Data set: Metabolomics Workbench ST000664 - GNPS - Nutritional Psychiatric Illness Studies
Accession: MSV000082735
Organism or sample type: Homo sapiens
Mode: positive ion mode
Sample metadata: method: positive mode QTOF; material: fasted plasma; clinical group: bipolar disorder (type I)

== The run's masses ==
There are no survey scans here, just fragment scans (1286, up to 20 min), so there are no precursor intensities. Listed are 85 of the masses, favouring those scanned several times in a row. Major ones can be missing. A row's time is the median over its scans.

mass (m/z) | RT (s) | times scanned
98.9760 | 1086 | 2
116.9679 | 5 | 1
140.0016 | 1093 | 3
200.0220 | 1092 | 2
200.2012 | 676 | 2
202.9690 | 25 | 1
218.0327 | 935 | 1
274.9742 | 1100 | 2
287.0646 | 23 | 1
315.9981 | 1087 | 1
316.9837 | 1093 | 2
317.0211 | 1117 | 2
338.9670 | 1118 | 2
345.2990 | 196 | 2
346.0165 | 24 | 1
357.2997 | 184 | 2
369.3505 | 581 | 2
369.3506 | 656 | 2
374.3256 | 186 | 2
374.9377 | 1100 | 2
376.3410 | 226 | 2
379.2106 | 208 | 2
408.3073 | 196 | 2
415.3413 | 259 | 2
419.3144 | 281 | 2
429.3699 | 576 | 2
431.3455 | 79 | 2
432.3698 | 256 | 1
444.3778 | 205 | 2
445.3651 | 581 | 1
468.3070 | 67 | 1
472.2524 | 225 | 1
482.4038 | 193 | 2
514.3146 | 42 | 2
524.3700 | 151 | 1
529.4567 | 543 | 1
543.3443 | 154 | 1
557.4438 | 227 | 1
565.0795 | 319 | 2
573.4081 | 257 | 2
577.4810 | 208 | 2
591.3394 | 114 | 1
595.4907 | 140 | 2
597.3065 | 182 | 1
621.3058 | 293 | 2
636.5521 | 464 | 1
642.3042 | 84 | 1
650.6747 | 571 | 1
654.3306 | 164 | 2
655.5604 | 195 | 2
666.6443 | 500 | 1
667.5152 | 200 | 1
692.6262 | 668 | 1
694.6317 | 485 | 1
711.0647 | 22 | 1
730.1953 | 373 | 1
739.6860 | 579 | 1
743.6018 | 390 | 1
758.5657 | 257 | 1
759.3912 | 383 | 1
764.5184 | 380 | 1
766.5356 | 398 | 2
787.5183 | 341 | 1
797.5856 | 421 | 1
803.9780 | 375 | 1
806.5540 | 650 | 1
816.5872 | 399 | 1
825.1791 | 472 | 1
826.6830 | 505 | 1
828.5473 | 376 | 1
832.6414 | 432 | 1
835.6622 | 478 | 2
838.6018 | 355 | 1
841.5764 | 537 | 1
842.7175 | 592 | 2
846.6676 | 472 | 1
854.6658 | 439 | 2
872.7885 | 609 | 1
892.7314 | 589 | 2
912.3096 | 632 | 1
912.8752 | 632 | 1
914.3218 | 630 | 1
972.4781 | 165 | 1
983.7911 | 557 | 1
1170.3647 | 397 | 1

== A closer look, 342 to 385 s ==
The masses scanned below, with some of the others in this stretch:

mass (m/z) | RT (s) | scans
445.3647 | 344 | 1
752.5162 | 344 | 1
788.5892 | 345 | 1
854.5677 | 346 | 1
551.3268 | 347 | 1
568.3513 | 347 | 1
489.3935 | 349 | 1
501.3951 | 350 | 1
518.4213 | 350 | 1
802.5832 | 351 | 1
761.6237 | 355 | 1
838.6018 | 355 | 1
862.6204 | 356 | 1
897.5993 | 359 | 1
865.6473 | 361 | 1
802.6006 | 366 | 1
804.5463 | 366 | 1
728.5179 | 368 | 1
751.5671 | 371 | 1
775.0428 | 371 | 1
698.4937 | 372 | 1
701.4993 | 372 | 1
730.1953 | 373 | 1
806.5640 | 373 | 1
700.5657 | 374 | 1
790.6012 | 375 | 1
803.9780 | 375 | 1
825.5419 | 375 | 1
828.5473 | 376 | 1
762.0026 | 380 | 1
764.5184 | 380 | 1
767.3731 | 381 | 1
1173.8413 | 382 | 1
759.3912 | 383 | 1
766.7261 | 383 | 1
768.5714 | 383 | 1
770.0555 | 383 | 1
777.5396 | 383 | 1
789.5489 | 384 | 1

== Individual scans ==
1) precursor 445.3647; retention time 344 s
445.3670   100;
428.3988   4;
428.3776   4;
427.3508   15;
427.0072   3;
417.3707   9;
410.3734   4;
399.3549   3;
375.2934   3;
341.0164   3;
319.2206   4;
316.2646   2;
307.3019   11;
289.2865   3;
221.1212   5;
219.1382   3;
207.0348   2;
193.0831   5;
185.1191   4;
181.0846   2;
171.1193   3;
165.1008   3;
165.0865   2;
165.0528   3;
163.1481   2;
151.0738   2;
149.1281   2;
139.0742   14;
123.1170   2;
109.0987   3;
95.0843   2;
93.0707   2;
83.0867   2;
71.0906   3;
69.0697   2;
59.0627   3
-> Ion formula C29H49O3+; adduct and structure open. This scan alone may not settle the call.

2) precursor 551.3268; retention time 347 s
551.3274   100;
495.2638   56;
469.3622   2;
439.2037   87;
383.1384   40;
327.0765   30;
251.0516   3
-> [M+H]+ of C34H47O4P; best candidate, uncertain: bis(2,4-ditert-butylphenyl) phenyl phosphate, CC(C)(C)c1ccc(OP(=O)(Oc2ccccc2)Oc2ccc(C(C)(C)C)cc2C(C)(C)C)c(C(C)(C)C)c1.
Assigned peaks:
m/z 327.0765 C18H16O4P+
m/z 383.1384 C22H24O4P+
m/z 439.2037 C26H32O4P+
m/z 495.2638 C30H40O4P+ (C4H8 lost)
m/z 551.3274 C34H48O4P+ (precursor)
Chance of each structure for C34H47O4P [M+H]+:
bis(2,4-ditert-butylphenyl) phenyl phosphate, CC(C)(C)c1ccc(OP(=O)(Oc2ccccc2)Oc2ccc(C(C)(C)C)cc2C(C)(C)C)c(C(C)(C)C)c1 0.55
not listed 0.45

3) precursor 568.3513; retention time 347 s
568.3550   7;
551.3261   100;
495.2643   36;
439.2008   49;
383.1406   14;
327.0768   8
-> Appears at about the same time as scan 2, and the two masses fit one molecule, C34H47O4P, as [M+H]+ there and [M+NH4]+ here. The ion is then C34H51NO4P+.
Assigned peaks:
m/z 327.0768 C18H16O4P+
m/z 383.1406 C22H24O4P+
m/z 439.2008 C26H32O4P+
m/z 495.2643 C30H40O4P+ (C4H11N lost)
m/z 551.3261 C34H48O4P+ (NH3 lost)
m/z 568.3550 C34H51NO4P+ (precursor)
Chance of each structure for C34H47O4P [M+NH4]+:
bis(2,4-ditert-butylphenyl) phenyl phosphate, CC(C)(C)c1ccc(OP(=O)(Oc2ccccc2)Oc2ccc(C(C)(C)C)cc2C(C)(C)C)c(C(C)(C)C)c1 0.22
CC(C)(C)c1ccc(OP(=O)(Oc2ccc(C(C)(C)C)cc2)Oc2ccc(C(C)(C)C)cc2C(C)(C)C)cc1 (in silico) 0.12
not listed 0.66

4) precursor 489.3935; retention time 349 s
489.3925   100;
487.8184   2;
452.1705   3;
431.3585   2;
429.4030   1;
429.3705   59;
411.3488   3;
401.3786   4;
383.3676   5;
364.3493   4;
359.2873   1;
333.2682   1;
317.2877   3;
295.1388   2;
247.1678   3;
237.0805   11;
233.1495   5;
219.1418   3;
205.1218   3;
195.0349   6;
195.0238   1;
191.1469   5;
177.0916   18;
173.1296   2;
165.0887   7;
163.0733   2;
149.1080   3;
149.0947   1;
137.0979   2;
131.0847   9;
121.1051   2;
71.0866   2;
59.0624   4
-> Tentative composition C31H53O4+. This scan alone may not settle the call.
Assigned peaks:
m/z 131.0847 C10H11+
m/z 177.0916 C11H13O2+
m/z 205.1218 C13H17O2+
m/z 247.1678 C16H23O2+
m/z 383.3676 C28H47+
m/z 401.3786 C28H49O+ (C3H4O3 lost)
m/z 411.3488 C25H47O4+ (C6H6 lost)
m/z 429.3705 C29H49O2+ (C2H4O2 lost)
m/z 489.3925 C31H53O4+ (precursor)

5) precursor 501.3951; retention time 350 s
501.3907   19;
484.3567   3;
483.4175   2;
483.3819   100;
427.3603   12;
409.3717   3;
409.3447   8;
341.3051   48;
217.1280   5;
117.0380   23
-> Formula candidates: C32H53O4+, score 0.67. Assuming C32H53O4+: peaks explained: 483.3819 C32H51O3+, 427.3603 C29H47O2+, 409.3447 C29H45O+, 341.3051 C21H41O3+. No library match.

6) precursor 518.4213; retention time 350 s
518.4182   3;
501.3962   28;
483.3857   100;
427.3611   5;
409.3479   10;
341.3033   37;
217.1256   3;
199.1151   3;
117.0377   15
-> Precursor loses NH3 to 501.3962, H2O + NH3 to 483.3857. Formula candidates: C29H60NO4S+, score 0.66; C32H56NO4+, score 0.34. Assuming C29H60NO4S+: assigned product ions: 501.3962 C29H57O4S+, 483.3857 C29H55O3S+, 427.3611 C26H51O2S+, 409.3479 C26H49OS+, 341.3033 C21H41O3+, 117.0377 C5H9OS+. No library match.

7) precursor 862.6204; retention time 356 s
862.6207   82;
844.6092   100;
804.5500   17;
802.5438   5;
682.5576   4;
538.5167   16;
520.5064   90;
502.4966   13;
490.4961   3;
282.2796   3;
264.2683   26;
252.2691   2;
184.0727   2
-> Tentatively the lipid Hex2Cer 34:1;O2 (C46H87NO13, [M+H]+).
Assigned peaks:
m/z 264.2683 C18H34N+
m/z 502.4966 C34H64NO+
m/z 520.5064 C34H66NO2+
m/z 538.5167 C34H68NO3+
m/z 682.5576 C40H76NO7+
m/z 804.5500 C42H78NO13+ (C4H10 lost)
m/z 844.6092 C46H86NO12+ (H2O lost)
m/z 862.6207 C46H88NO13+ (precursor)

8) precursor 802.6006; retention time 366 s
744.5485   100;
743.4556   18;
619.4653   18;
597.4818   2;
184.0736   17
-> Tentative composition C43H85N3O8P+. Another ion of the same compound would help confirm this.

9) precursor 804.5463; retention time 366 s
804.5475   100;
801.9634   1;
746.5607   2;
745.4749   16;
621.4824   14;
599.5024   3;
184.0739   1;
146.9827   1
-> Ion C44H80NNaO8P+, likely [M+Na]+ of C44H80NO8P; structure open.
Assigned peaks:
m/z 146.9827 C2H5NaO4P+
m/z 745.4749 C41H71NaO8P+ (C3H9N lost)
m/z 804.5475 C44H80NNaO8P+ (precursor)

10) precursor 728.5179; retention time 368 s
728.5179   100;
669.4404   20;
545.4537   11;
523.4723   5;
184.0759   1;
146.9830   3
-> Tentative composition C38H76NNaO8P+.

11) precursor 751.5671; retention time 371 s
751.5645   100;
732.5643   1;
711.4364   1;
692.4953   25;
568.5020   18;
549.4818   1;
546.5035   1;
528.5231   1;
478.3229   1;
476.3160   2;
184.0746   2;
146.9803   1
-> Precursor loses C3H9N to 692.4953. Formula: undetermined. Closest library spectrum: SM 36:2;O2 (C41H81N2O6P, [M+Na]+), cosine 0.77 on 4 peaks; too weak to name it.

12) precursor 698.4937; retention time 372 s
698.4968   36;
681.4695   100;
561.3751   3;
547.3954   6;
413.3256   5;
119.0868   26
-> Tentative composition C42H68NO7+.
Assigned peaks:
m/z 119.0868 C9H11+
m/z 413.3256 C24H45O5+
m/z 681.4695 C42H65O7+ (NH3 lost)
m/z 698.4968 C42H68NO7+ (precursor)
Chance of each structure for C42H64O7 [M+NH4]+:
CCCCCCCCCCCCCCCCCC(=O)OCC(O)C1OC(c2ccc(C)c(C)c2)OC2COC(c3ccc(C)c(C)c3)OC21 0.14
not listed 0.86

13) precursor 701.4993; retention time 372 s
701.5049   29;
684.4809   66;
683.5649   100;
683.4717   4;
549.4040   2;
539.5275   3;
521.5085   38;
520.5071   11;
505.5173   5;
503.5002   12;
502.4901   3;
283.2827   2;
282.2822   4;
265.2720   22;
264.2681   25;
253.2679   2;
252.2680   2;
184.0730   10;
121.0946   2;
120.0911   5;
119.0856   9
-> Precursor loses NH3 to 684.4809. By mass alone: 119.0856 C9H11+. Formula: undetermined. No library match.

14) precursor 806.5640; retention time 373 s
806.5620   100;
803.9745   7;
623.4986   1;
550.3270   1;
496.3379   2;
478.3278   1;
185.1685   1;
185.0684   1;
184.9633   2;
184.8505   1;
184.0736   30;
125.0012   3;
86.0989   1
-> Fragments are those of a phosphatidylcholine. Mass fits PC 38:6, C46H80NO8P, as [M+H]+.
Assigned peaks:
m/z 125.0012 C2H6O4P+
m/z 184.0736 C5H15NO4P+
m/z 496.3379 C24H51NO7P+
m/z 550.3270 C30H49NO6P+
m/z 806.5620 C46H81NO8P+ (precursor)

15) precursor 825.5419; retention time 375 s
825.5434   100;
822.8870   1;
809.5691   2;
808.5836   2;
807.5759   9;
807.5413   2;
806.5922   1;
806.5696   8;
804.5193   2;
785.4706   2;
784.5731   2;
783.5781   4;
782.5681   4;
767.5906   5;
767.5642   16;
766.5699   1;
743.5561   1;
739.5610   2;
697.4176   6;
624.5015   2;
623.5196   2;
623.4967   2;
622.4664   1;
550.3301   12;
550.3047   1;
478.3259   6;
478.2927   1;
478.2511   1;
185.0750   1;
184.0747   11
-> Tentative composition C44H78N2O10P+. This scan alone may not settle the call.

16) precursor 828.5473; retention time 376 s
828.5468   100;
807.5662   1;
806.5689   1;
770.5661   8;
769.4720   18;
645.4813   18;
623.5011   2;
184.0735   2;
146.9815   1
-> Comes out with scan 14, and the two masses fit one molecule, C46H80NO8P, as [M+H]+ there and [M+Na]+ here. So this ion is probably C46H80NNaO8P+.

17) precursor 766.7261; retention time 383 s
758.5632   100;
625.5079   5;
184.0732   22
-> Tentative composition C48H96NO5+. Much of the strong signal is not assigned to this ion.

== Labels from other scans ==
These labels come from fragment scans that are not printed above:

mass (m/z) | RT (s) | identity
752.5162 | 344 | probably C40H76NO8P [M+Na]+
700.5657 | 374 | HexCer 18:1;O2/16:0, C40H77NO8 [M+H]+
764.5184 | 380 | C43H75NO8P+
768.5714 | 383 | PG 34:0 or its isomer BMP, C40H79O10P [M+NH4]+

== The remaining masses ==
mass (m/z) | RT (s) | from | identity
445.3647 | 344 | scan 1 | probably C29H49O3+
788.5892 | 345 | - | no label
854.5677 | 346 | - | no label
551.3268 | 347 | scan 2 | tentatively bis(2,4-ditert-butylphenyl) phenyl phosphate, C34H47O4P [M+H]+, usually a lab contaminant
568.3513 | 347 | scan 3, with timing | probably [M+NH4]+ of the molecule that gives 551.3268 (tentatively bis(2,4-ditert-butylphenyl) phenyl phosphate), usually a lab contaminant
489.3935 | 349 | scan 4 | tentatively C31H53O4+
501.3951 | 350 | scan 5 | no label
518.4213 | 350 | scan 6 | no label
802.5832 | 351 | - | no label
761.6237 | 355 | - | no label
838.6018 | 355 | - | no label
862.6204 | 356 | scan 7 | tentatively Hex2Cer 34:1;O2, C46H87NO13 [M+H]+
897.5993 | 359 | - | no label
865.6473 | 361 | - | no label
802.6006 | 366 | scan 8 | tentatively C43H85N3O8P+
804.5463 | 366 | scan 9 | probably C44H80NO8P [M+Na]+
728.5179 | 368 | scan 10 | tentatively C38H76NNaO8P+
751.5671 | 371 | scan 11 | no label
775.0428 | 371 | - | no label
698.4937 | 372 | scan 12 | tentatively C42H68NO7+
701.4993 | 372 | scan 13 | no label
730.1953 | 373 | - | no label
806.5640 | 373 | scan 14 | PC 38:6, C46H80NO8P [M+H]+
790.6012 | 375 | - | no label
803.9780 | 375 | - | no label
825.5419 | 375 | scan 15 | tentatively C44H78N2O10P+
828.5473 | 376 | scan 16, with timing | probably [M+Na]+ of the molecule that gives 806.5640 (PC 38:6)
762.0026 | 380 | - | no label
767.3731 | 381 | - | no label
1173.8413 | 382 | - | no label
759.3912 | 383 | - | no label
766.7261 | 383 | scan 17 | tentatively C48H96NO5+ (the spectrum may be mixed)
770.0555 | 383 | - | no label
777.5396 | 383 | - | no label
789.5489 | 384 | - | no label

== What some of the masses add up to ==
- At 347 s, 2 masses probably come from one molecule, tentatively bis(2,4-ditert-butylphenyl) phenyl phosphate (C34H47O4P), usually a lab contaminant: 551.3268 [M+H]+ and 568.3513 [M+NH4]+.
- At 373 s, 2 masses probably come from one molecule, PC 38:6 (C46H80NO8P): 806.5640 [M+H]+ and 828.5473 [M+Na]+.